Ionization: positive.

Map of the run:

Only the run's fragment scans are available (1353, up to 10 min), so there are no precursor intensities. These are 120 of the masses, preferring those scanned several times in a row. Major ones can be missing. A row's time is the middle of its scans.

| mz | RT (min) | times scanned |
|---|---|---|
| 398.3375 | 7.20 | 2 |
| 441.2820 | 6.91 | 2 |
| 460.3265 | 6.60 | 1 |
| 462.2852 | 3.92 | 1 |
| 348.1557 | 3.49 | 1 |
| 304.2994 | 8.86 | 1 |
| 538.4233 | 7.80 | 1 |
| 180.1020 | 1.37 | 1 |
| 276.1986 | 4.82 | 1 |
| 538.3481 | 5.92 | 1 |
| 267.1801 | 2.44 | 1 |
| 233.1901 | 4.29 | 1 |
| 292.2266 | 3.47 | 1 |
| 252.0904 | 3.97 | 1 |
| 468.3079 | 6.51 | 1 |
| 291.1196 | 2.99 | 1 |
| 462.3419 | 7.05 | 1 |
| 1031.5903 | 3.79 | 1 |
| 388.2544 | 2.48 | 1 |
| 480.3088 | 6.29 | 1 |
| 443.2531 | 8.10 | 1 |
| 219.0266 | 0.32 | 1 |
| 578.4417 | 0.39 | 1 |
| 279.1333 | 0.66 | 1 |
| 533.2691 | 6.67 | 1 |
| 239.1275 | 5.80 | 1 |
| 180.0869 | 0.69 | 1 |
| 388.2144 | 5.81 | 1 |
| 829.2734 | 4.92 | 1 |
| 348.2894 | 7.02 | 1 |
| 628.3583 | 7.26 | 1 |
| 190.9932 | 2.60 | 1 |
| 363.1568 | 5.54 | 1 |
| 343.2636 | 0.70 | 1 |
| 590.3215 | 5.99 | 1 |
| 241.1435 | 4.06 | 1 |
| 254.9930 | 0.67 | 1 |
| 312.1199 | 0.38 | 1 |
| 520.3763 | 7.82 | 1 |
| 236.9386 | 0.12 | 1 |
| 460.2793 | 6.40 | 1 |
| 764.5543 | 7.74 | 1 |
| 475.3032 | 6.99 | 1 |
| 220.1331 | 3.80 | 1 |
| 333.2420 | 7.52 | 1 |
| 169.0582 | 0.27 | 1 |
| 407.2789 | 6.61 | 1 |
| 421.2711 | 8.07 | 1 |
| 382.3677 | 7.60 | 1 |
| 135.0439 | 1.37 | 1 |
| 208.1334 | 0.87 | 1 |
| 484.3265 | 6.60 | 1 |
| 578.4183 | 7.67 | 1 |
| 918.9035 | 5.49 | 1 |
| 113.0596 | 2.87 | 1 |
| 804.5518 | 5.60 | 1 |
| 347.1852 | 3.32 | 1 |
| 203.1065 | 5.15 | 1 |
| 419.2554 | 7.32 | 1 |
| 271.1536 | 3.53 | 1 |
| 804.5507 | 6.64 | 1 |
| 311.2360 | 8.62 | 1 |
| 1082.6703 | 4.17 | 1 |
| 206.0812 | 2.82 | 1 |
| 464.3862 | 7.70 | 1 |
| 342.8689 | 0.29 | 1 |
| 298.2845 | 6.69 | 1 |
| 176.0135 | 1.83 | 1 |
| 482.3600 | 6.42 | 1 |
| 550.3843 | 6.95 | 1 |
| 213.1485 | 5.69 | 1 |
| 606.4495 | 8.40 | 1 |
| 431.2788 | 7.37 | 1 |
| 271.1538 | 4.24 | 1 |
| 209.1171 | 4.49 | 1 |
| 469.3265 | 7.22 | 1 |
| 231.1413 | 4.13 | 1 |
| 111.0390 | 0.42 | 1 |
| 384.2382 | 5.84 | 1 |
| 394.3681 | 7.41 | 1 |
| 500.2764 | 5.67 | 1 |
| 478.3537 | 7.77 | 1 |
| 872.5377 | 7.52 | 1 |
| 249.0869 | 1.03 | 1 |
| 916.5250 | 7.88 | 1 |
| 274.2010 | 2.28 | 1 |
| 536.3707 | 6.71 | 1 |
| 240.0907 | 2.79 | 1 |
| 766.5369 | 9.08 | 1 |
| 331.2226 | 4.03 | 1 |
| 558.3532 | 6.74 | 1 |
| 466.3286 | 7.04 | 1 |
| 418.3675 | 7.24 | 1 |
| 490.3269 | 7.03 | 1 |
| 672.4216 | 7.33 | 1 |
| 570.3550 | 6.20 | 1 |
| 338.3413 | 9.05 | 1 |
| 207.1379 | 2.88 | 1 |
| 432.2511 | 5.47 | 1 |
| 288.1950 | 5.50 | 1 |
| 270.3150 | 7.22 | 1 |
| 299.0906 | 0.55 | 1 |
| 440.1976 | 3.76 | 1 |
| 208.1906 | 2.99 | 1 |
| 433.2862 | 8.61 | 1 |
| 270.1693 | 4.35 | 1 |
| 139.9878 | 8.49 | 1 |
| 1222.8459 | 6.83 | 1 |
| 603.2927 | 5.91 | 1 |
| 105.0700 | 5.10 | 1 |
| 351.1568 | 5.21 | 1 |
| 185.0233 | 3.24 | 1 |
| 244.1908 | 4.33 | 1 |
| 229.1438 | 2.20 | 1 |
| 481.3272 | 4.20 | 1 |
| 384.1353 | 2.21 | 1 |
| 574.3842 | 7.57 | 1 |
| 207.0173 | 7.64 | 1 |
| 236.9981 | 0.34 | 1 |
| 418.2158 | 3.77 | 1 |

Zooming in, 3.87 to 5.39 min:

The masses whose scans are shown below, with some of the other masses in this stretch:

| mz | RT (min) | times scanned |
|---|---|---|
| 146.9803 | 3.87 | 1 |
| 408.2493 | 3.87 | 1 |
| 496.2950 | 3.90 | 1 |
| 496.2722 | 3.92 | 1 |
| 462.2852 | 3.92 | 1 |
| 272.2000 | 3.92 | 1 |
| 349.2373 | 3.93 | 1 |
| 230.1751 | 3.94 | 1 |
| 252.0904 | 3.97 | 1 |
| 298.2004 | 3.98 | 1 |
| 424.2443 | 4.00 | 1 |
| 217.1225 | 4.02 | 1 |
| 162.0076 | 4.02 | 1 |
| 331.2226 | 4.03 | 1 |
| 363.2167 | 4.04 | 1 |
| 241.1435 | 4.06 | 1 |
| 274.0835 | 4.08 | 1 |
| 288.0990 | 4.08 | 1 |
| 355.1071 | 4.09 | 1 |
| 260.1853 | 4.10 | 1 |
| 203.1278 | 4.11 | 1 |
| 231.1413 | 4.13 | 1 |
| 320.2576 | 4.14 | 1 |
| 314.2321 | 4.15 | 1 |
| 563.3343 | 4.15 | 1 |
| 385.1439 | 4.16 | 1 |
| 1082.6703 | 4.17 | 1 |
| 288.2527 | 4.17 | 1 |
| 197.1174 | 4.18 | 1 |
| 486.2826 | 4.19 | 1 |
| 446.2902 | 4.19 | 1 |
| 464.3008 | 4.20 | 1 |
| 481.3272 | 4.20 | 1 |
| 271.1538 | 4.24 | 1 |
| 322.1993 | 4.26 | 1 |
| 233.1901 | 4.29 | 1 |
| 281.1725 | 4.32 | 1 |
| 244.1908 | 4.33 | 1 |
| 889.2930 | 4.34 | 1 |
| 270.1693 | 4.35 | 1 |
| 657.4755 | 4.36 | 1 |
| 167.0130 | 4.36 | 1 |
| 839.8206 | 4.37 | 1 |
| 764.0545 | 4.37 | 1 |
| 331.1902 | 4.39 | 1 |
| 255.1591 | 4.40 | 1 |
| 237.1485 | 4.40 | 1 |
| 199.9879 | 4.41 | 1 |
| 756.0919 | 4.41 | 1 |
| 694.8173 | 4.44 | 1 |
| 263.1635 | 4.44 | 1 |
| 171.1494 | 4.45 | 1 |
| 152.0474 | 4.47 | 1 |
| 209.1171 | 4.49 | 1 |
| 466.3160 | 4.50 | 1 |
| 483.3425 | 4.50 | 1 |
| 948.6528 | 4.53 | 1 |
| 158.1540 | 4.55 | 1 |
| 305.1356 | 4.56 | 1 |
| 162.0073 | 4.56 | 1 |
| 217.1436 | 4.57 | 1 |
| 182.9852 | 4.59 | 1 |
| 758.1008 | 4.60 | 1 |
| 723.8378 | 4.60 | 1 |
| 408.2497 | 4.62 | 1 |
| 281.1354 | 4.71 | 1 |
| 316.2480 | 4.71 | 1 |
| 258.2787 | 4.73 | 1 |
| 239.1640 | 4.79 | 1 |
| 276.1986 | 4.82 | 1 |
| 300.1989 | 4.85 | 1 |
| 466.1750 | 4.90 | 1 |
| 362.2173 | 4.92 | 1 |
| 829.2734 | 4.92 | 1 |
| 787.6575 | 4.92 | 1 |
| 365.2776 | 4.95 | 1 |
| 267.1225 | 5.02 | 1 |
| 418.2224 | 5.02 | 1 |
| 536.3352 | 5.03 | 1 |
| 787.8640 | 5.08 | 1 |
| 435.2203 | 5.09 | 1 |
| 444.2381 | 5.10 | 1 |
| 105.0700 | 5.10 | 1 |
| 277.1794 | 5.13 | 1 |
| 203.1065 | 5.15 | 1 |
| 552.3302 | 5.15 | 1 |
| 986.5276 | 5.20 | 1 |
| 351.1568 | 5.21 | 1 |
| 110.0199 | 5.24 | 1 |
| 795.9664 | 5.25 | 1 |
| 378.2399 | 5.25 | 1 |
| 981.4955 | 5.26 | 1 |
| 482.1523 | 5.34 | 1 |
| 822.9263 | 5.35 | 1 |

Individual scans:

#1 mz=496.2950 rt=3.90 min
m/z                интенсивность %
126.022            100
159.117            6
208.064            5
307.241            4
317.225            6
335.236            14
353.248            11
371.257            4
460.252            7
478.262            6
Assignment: By mass alone: 159.117 C12H15+.

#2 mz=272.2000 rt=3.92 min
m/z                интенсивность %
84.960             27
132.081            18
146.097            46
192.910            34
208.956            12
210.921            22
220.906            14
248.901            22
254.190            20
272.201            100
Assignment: Ion formula probably C18H26NO+.

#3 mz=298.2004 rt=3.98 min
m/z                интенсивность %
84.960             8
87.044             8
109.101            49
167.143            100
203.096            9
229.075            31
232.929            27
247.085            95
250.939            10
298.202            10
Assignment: Ion formula probably C16H28NO4+. Some main peaks are unassigned, so the spectrum may be mixed.

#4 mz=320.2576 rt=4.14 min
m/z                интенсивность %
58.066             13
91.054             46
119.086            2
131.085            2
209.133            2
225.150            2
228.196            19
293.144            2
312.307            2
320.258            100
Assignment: Ion C20H34NO2+, likely [M]+ of C20H34NO2; structure open. Estimated probability 0.92. Likely class: Benzene and substituted derivatives.
Candidates for C20H34NO2 [M]+, with the chance of each:
- C[N+](C)(CCCCCCCCCCC(=O)O)Cc1ccccc1 (in silico) (17%)
- none of these (83%)
Assigned peaks:
- 58.066 C3H8N+
- 91.054 C7H7+
- 119.086 C9H11+
- 131.085 C10H11+ (loss of C10H23NO2)
- 228.196 C13H26NO2+ (loss of C7H8)
- 320.258 precursor

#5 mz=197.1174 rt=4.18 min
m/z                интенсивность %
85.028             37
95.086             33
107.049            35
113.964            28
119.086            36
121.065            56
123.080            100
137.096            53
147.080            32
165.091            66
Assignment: The ion is C11H17O3+. Estimated probability 1.00.
Assigned peaks:
- 85.028 C4H5O2+ (loss of C7H12O)
- 95.086 C7H11+ (loss of C4H6O3)
- 107.049 C7H7O+ (loss of C4H10O2)
- 119.086 C9H11+ (loss of C2H6O3)
- 121.065 C8H9O+ (loss of C3H8O2)
- 123.080 C8H11O+ (loss of C3H6O2)
- 137.096 C9H13O+ (loss of C2H4O2)
- 147.080 C10H11O+
- 165.091 C10H13O2+ (loss of CH4O)

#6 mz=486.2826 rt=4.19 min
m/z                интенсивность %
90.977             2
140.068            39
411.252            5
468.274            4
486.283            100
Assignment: Ion C26H41NNaO6+, likely [M+Na]+ of C26H41NO6; structure open. Estimated probability 0.93. Likely class: Steroids and steroid derivatives.
Assigned peaks:
- 140.068 C5H11NNaO2+
- 486.283 precursor

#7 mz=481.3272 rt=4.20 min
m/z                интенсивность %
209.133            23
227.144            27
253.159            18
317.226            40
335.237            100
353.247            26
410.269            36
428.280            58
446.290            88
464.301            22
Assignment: Appears at about the same time as scan 6, and together they fit one molecule, C26H41NO6, as [M+Na]+ there and [M+NH4]+ here. [M+NH4]+ of C26H41NO6; best candidate, uncertain: 7-oxo-glycodeoxycholate, CC(CCC(=O)NCC(=O)O)C1CCC2C3C(=O)CC4CC(O)CCC4(C)C3CC(O)C12C. Estimated probability 0.60. Likely class: Steroids and steroid derivatives.
Candidates for C26H41NO6 [M+NH4]+, with the chance of each:
- 7-oxo-glycodeoxycholate, CC(CCC(=O)NCC(=O)O)C1CCC2C3C(=O)CC4CC(O)CCC4(C)C3CC(O)C12C (60%)
- none of these (40%)
Assigned peaks:
- 209.133 C16H17+
- 227.144 C16H19O+
- 253.159 C18H21O+
- 317.226 C24H29+
- 335.237 C24H31O+
- 353.247 C24H33O2+
- 410.269 C26H36NO3+
- 428.280 C26H38NO4+ (loss of 2 H2O + NH3)
- 446.290 C26H40NO5+ (loss of H2O + NH3)
- 464.301 C26H42NO6+ (loss of NH3)

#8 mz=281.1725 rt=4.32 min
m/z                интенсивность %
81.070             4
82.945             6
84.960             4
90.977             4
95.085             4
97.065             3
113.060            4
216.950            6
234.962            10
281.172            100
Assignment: Ion formula probably C14H26NaO4+. The call may need more than this one scan.

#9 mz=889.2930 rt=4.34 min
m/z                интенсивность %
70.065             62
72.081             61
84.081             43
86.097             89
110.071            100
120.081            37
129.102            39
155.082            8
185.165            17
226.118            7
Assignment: By mass alone: 155.082 C7H11N2O2+, 129.102 C6H13N2O+, 120.081 C8H10N+, 110.071 C5H8N3+, 86.097 C5H12N+, 84.081 C5H10N+, 72.081 C4H10N+, 70.065 C4H8N+. Possible markers: 120.081 (phenylalanine immonium), 110.071 (histidine immonium), 86.097 (leucine or isoleucine immonium).

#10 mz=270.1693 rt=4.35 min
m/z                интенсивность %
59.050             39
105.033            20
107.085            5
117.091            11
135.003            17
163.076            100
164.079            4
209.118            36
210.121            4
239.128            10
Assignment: By mass alone: 117.091 C6H13O2+, 59.050 C3H7O+. Formula candidates: C14H24NO4+ 0.27.

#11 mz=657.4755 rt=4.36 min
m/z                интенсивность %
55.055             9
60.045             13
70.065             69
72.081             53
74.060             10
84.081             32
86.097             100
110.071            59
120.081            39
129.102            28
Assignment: By mass alone: 129.102 C6H13N2O+, 120.081 C8H10N+, 110.071 C5H8N3+, 86.097 C5H12N+, 84.081 C5H10N+, 74.060 C3H8NO+, 72.081 C4H10N+, 70.065 C4H8N+, 60.045 C2H6NO+, 55.055 C4H7+. Possible markers: 120.081 (phenylalanine immonium), 110.071 (histidine immonium), 86.097 (leucine or isoleucine immonium).

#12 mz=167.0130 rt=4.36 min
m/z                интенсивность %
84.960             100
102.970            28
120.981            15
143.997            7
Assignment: Likely inorganic or metal-containing ion. Estimated probability 0.80.

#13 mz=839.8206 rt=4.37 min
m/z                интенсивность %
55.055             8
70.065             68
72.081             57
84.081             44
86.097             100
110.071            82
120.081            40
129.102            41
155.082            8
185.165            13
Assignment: By mass alone: 155.082 C7H11N2O2+, 129.102 C6H13N2O+, 120.081 C8H10N+, 110.071 C5H8N3+, 86.097 C5H12N+, 84.081 C5H10N+, 72.081 C4H10N+, 70.065 C4H8N+, 55.055 C4H7+. Possible markers: 120.081 (phenylalanine immonium), 110.071 (histidine immonium), 86.097 (leucine or isoleucine immonium).

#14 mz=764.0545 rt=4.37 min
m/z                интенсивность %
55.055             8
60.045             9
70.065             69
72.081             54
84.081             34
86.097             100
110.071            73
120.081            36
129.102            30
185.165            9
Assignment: By mass alone: 129.102 C6H13N2O+, 120.081 C8H10N+, 110.071 C5H8N3+, 86.097 C5H12N+, 84.081 C5H10N+, 72.081 C4H10N+, 70.065 C4H8N+, 60.045 C2H6NO+, 55.055 C4H7+. Possible markers: 120.081 (phenylalanine immonium), 110.071 (histidine immonium), 86.097 (leucine or isoleucine immonium).

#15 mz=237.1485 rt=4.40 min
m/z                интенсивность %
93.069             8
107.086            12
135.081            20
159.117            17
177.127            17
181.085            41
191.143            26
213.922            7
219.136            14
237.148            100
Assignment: The ion is C14H21O3+. Estimated probability 1.00.
Assigned peaks:
- 93.069 C7H9+ (loss of C7H12O3)
- 107.086 C8H11+ (loss of C6H10O3)
- 135.081 C9H11O+ (loss of C5H10O2)
- 159.117 C12H15+ (loss of C2H6O3)
- 177.127 C12H17O+ (loss of C2H4O2)
- 191.143 C13H19O+ (loss of CH2O2)
- 237.148 precursor

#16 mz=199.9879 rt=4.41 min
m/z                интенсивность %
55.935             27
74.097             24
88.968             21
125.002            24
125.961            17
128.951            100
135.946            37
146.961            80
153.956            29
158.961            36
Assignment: Likely inorganic or metal-containing ion. Estimated probability 0.80.

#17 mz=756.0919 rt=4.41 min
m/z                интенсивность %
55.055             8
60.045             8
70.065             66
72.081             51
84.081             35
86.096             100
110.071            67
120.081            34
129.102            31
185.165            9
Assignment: By mass alone: 129.102 C6H13N2O+, 120.081 C8H10N+, 110.071 C5H8N3+, 86.096 C5H12N+, 84.081 C5H10N+, 72.081 C4H10N+, 70.065 C4H8N+, 60.045 C2H6NO+, 55.055 C4H7+. Possible markers: 120.081 (phenylalanine immonium), 110.071 (histidine immonium), 86.096 (leucine or isoleucine immonium).

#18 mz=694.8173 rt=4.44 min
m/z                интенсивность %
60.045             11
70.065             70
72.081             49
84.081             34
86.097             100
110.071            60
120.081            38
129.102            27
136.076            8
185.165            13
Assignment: By mass alone: 136.076 C8H10NO+, 129.102 C6H13N2O+, 120.081 C8H10N+, 110.071 C5H8N3+, 86.097 C5H12N+, 84.081 C5H10N+, 72.081 C4H10N+, 70.065 C4H8N+, 60.045 C2H6NO+. Possible markers: 120.081 (phenylalanine immonium), 110.071 (histidine immonium), 86.097 (leucine or isoleucine immonium).

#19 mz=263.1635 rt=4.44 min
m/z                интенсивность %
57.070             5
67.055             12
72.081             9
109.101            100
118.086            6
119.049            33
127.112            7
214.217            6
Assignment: Ion formula probably C16H23O3+. Estimated probability 0.65.
Candidates for C16H22O3 [M+H]+, with the chance of each:
- (3-hydroxy-2,2,4,4-tetramethylcyclobutyl) 4-methylbenzoate, Cc1ccc(C(=O)OC2C(C)(C)C(O)C2(C)C)cc1 (10%)
- none of these (90%)
Assigned peaks:
- 57.070 C4H9+
- 67.055 C5H7+ (loss of C11H16O3)
- 109.101 C8H13+ (loss of C8H10O3)
- 119.049 C8H7O+ (loss of C8H16O2)
- 127.112 C8H15O+ (loss of C8H8O2)

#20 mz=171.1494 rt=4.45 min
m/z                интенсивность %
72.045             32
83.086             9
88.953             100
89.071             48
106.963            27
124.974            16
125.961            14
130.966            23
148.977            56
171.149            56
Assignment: Ion C9H19N2O+, likely [M+H]+ of C9H18N2O; structure open. Some main peaks are unassigned, so the spectrum may be mixed.

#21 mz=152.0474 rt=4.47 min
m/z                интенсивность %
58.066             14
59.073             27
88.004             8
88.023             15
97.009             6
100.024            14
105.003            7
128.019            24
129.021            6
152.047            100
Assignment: By mass alone: 58.066 C3H8N+.

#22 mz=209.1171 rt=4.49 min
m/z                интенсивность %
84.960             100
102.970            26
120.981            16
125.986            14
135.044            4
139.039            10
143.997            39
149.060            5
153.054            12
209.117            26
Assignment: Ion formula probably C12H17O3+. Another ion of the same compound would help confirm this. Some main peaks are unassigned, so the spectrum may be mixed.

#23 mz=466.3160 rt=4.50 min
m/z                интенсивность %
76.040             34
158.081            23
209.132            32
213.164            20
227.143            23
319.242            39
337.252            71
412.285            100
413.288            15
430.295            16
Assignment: [M+H]+ of glycocholic acid (C26H43NO6); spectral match. CC(CCC(=O)NCC(=O)O)C1CCC2C3C(O)CC4CC(O)CCC4(C)C3CC(O)C12C. Compound class: Lipids and lipid-like molecules > Steroids and steroid derivatives.
Assigned peaks:
- 76.040 C2H6NO2+
- 158.081 C7H12NO3+
- 209.132 C16H17+
- 213.164 C16H21+
- 227.143 C16H19O+
- 319.242 C24H31+
- 337.252 C24H33O+
- 412.285 C26H38NO3+ (loss of 3 H2O)
- 430.295 C26H40NO4+ (loss of 2 H2O)

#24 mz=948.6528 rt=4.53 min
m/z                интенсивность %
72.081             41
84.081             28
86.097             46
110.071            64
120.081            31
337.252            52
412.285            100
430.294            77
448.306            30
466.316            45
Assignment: Elutes with scan 23, and together they fit one molecule, C26H43NO6, as [M+H]+ there and [2M+NH4]+ here. [2M+NH4]+ of C26H43NO6; best candidate, uncertain: glycocholic acid, CC(CCC(=O)NCC(=O)O)C1CCC2C3C(O)CC4CC(O)CCC4(C)C3CC(O)C12C. Another ion of the same compound would help confirm this. Estimated probability 0.59.
Assigned peaks:
- 72.081 C4H10N+
- 84.081 C5H10N+
- 86.097 C5H12N+
- 110.071 C5H8N3+
- 120.081 C8H10N+
- 337.252 C24H33O+
- 412.285 C26H38NO3+
- 430.294 C26H40NO4+
- 448.306 C26H42NO5+
- 466.316 C26H44NO6+

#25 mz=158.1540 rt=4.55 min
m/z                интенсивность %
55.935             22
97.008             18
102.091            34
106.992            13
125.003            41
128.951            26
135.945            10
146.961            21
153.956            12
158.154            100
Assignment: Ion C9H20NO+, likely [M+H]+ of C9H19NO; structure open. Some main peaks are unassigned, so the spectrum may be mixed.

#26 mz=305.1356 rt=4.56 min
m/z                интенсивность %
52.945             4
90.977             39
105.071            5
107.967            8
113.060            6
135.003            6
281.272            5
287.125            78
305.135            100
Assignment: Ion formula probably C15H22NaO5+. Estimated probability 0.63.
Assigned peaks:
- 105.071 C8H9+
- 113.060 C6H9O2+ (loss of C9H13NaO3)
- 287.125 C15H20NaO4+ (loss of H2O)
- 305.135 precursor

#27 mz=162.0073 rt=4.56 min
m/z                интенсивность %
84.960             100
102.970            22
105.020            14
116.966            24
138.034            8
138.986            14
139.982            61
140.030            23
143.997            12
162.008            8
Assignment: Likely inorganic or metal-containing ion. Estimated probability 0.80.

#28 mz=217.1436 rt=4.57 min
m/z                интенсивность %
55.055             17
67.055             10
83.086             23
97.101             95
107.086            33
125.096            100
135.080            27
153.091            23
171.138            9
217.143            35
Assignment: [M+H]+ of C11H20O4; best candidate, uncertain: azelaic acid monoethyl ester, CCOC(=O)CCCCCCCC(=O)O. Estimated probability 0.54.
Candidates for C11H20O4 [M+H]+, with the chance of each:
- azelaic acid monoethyl ester, CCOC(=O)CCCCCCCC(=O)O (54%)
- Undecanedioic acid, O=C(O)CCCCCCCCCC(=O)O (3%)
- none of these (43%)
Assigned peaks:
- 55.055 C4H7+ (loss of C7H14O4)
- 67.055 C5H7+ (loss of C6H14O4)
- 83.086 C6H11+ (loss of C5H10O4)
- 97.101 C7H13+ (loss of C4H8O4)
- 107.086 C8H11+
- 125.096 C8H13O+ (loss of C3H8O3)
- 135.080 C9H11O+
- 153.091 C9H13O2+
- 171.138 C10H19O2+ (loss of CH2O2)
- 217.143 precursor

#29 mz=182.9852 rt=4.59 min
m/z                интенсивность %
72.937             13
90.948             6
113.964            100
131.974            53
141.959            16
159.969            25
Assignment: Likely inorganic or metal-containing ion. Estimated probability 0.80.

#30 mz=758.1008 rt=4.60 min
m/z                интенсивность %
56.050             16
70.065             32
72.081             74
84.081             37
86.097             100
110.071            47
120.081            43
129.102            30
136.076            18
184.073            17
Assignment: By mass alone: 136.076 C8H10NO+, 129.102 C6H13N2O+, 120.081 C8H10N+, 110.071 C5H8N3+, 86.097 C5H12N+, 84.081 C5H10N+, 72.081 C4H10N+, 70.065 C4H8N+, 56.050 C3H6N+. Possible markers: 136.076 (tyrosine immonium), 120.081 (phenylalanine immonium), 110.071 (histidine immonium).

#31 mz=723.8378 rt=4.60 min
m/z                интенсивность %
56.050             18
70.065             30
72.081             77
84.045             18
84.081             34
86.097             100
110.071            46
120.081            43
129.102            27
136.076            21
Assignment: By mass alone: 136.076 C8H10NO+, 129.102 C6H13N2O+, 120.081 C8H10N+, 110.071 C5H8N3+, 86.097 C5H12N+, 84.081 C5H10N+, 84.045 C4H6NO+, 72.081 C4H10N+, 70.065 C4H8N+, 56.050 C3H6N+. Possible markers: 136.076 (tyrosine immonium), 120.081 (phenylalanine immonium), 110.071 (histidine immonium).

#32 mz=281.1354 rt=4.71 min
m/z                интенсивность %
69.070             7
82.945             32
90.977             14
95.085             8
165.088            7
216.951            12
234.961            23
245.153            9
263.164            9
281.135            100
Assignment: Ion formula probably C13H22NaO5+. Another ion of the same compound would help confirm this.

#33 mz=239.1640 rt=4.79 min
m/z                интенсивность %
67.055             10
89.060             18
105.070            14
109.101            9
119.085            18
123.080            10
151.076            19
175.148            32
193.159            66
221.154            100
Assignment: Neutral formula C14H22O3 ([M+H]+); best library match 3,4-Dimethyl-5-pentyl-2-furanpropanoic acid, SMILES CCCCCc1oc(CCC(=O)O)c(C)c1C. (Fatty Acyls).
Assigned peaks:
- 67.055 C5H7+ (loss of C9H16O3)
- 105.070 C8H9+ (loss of C6H14O3)
- 109.101 C8H13+ (loss of C6H10O3)
- 119.085 C9H11+ (loss of C5H12O3)
- 123.080 C8H11O+ (loss of C6H12O2)
- 151.076 C9H11O2+ (loss of C5H12O)
- 175.148 C13H19+ (loss of CH2O2 + H2O)
- 193.159 C13H21O+ (loss of CH2O2)
- 221.154 C14H21O2+ (loss of H2O)

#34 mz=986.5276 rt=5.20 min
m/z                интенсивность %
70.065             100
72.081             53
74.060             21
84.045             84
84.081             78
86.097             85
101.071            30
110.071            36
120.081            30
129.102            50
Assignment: By mass alone: 129.102 C6H13N2O+, 120.081 C8H10N+, 110.071 C5H8N3+, 101.071 C4H9N2O+, 86.097 C5H12N+, 84.081 C5H10N+, 84.045 C4H6NO+, 74.060 C3H8NO+, 72.081 C4H10N+, 70.065 C4H8N+. Possible markers: 120.081 (phenylalanine immonium), 110.071 (histidine immonium), 86.097 (leucine or isoleucine immonium).

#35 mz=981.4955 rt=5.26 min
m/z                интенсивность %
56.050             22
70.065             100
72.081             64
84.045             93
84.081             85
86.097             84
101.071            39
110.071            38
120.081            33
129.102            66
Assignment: By mass alone: 129.102 C6H13N2O+, 120.081 C8H10N+, 110.071 C5H8N3+, 101.071 C4H9N2O+, 86.097 C5H12N+, 84.081 C5H10N+, 84.045 C4H6NO+, 72.081 C4H10N+, 70.065 C4H8N+, 56.050 C3H6N+. Possible markers: 120.081 (phenylalanine immonium), 110.071 (histidine immonium), 86.097 (leucine or isoleucine immonium).

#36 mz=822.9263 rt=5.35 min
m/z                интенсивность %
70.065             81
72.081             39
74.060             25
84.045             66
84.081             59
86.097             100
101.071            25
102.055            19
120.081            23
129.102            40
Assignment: By mass alone: 129.102 C6H13N2O+, 120.081 C8H10N+, 102.055 C4H8NO2+, 101.071 C4H9N2O+, 86.097 C5H12N+, 84.081 C5H10N+, 84.045 C4H6NO+, 74.060 C3H8NO+, 72.081 C4H10N+, 70.065 C4H8N+. Possible markers: 120.081 (phenylalanine immonium), 84.081 (lysine or pipecolate immonium), 84.045 (glutamate or glutamine fragment).

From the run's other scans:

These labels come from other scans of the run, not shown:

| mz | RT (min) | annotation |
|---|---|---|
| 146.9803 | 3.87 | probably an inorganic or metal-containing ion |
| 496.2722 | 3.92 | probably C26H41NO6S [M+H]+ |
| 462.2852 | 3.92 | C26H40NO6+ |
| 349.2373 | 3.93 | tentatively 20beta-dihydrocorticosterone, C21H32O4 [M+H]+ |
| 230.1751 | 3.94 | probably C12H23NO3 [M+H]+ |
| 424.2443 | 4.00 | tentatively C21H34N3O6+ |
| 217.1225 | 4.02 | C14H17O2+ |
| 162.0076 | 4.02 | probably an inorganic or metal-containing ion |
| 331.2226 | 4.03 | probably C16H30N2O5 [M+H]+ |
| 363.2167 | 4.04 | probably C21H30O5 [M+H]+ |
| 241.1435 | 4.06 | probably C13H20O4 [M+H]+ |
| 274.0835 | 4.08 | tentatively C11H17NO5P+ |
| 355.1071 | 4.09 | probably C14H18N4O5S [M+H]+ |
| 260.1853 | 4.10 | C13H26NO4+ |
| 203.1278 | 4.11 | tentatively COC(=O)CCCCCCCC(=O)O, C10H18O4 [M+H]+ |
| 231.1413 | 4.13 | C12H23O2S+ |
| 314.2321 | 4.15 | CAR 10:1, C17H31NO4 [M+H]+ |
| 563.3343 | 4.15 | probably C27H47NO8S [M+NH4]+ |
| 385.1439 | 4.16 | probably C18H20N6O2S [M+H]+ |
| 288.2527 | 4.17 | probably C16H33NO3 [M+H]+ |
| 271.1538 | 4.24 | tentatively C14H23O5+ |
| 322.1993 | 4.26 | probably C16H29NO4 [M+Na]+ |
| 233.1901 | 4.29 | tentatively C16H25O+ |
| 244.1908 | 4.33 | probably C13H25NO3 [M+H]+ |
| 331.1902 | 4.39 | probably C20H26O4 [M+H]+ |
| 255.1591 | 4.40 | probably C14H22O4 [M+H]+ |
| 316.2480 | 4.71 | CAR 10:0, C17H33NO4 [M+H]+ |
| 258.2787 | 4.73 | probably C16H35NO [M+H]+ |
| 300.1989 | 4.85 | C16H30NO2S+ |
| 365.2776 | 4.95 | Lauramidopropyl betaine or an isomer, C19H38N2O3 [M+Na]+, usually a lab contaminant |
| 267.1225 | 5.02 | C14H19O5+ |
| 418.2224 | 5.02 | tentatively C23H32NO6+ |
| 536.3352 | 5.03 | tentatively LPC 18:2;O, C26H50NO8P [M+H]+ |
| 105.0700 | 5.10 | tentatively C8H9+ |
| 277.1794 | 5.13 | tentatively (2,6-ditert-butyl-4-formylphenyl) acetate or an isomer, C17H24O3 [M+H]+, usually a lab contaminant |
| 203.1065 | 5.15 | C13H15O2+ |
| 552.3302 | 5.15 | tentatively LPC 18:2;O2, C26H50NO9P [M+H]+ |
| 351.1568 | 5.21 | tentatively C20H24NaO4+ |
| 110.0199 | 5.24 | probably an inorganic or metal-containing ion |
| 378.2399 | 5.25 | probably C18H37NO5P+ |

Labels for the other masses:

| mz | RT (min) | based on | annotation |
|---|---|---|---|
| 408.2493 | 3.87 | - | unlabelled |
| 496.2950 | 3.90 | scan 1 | unlabelled |
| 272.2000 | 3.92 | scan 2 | tentatively C18H26NO+ |
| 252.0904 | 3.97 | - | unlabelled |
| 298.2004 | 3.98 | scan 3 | tentatively C16H28NO4+ (the spectrum may be mixed) |
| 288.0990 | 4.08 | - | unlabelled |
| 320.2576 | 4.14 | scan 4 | probably C20H34NO2 [M]+ |
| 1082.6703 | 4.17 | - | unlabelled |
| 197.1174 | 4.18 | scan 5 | C11H17O3+ |
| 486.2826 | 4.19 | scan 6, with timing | probably [M+Na]+ of the molecule that gives 481.3272 (tentatively 7-oxo-glycodeoxycholate) |
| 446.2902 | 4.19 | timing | probably [M+H-H2O]+ of the molecule that gives 481.3272 (tentatively 7-oxo-glycodeoxycholate) |
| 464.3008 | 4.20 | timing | probably [M+H]+ of the molecule that gives 481.3272 (tentatively 7-oxo-glycodeoxycholate) |
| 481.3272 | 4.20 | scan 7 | tentatively 7-oxo-glycodeoxycholate, C26H41NO6 [M+NH4]+ |
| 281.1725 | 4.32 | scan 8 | tentatively C14H26NaO4+ |
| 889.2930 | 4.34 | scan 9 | unlabelled |
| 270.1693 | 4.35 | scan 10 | unlabelled |
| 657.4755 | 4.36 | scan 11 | unlabelled |
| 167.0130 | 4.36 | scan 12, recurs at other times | probably an inorganic or metal-containing ion (perhaps background, or a peak's tail) |
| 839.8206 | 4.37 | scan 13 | unlabelled |
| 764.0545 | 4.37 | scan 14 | unlabelled |
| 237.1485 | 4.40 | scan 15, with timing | probably [M+H-H2O]+ of the molecule that gives 255.1591 (C14H22O4) |
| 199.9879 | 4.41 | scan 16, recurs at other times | probably an inorganic or metal-containing ion (perhaps background, or a peak's tail) |
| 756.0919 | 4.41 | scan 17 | unlabelled |
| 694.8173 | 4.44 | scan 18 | unlabelled |
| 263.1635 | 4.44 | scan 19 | tentatively C16H23O3+ |
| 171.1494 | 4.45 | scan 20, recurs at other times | probably C9H18N2O [M+H]+ (the spectrum may be mixed) (perhaps background, or a peak's tail) |
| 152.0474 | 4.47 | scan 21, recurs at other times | unlabelled (perhaps background, or a peak's tail) |
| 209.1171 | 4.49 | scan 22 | tentatively C12H17O3+ (the spectrum may be mixed) |
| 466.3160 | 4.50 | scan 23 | putatively glycocholic acid, C26H43NO6 [M+H]+ |
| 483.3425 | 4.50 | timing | probably [M+NH4]+ of the molecule that gives 466.3160 (putatively glycocholic acid) |
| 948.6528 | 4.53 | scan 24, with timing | probably [2M+NH4]+ of the molecule that gives 466.3160 (putatively glycocholic acid) |
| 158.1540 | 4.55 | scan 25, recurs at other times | probably C9H19NO [M+H]+ (the spectrum may be mixed) (perhaps background, or a peak's tail) |
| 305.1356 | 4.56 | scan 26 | tentatively C15H22NaO5+ |
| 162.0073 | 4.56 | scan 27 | probably an inorganic or metal-containing ion |
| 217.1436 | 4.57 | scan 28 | tentatively azelaic acid monoethyl ester, C11H20O4 [M+H]+ |
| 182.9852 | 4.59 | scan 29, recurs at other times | probably an inorganic or metal-containing ion (perhaps background, or a peak's tail) |
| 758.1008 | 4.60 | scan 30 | unlabelled |
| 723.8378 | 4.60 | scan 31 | unlabelled |
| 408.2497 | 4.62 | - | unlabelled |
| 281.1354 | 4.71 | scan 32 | tentatively C13H22NaO5+ |
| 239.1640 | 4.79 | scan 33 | putatively 3,4-Dimethyl-5-pentyl-2-furanpropanoic acid, C14H22O3 [M+H]+ |
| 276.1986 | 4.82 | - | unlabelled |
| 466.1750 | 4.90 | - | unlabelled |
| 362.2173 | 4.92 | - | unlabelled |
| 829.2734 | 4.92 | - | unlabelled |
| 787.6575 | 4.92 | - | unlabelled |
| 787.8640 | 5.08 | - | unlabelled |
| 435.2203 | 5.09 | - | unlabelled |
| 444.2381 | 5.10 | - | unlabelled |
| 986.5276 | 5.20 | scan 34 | unlabelled |
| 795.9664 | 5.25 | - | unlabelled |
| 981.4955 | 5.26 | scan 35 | unlabelled |
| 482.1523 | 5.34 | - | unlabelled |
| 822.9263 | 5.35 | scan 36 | unlabelled |

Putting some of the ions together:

- At 4.20 min, 4 masses probably come from one molecule, tentatively 7-oxo-glycodeoxycholate (C26H41NO6): 481.3272 [M+NH4]+, 464.3008 [M+H]+, 486.2826 [M+Na]+ and 446.2902 [M+H-H2O]+.
- At 4.40 min, 2 masses probably come from one molecule, C14H22O4: 255.1591 [M+H]+ and 237.1485 [M+H-H2O]+.
- At 4.50 min, 3 masses probably come from one molecule, putatively glycocholic acid (C26H43NO6): 466.3160 [M+H]+, 483.3425 [M+NH4]+ and 948.6528 [2M+NH4]+.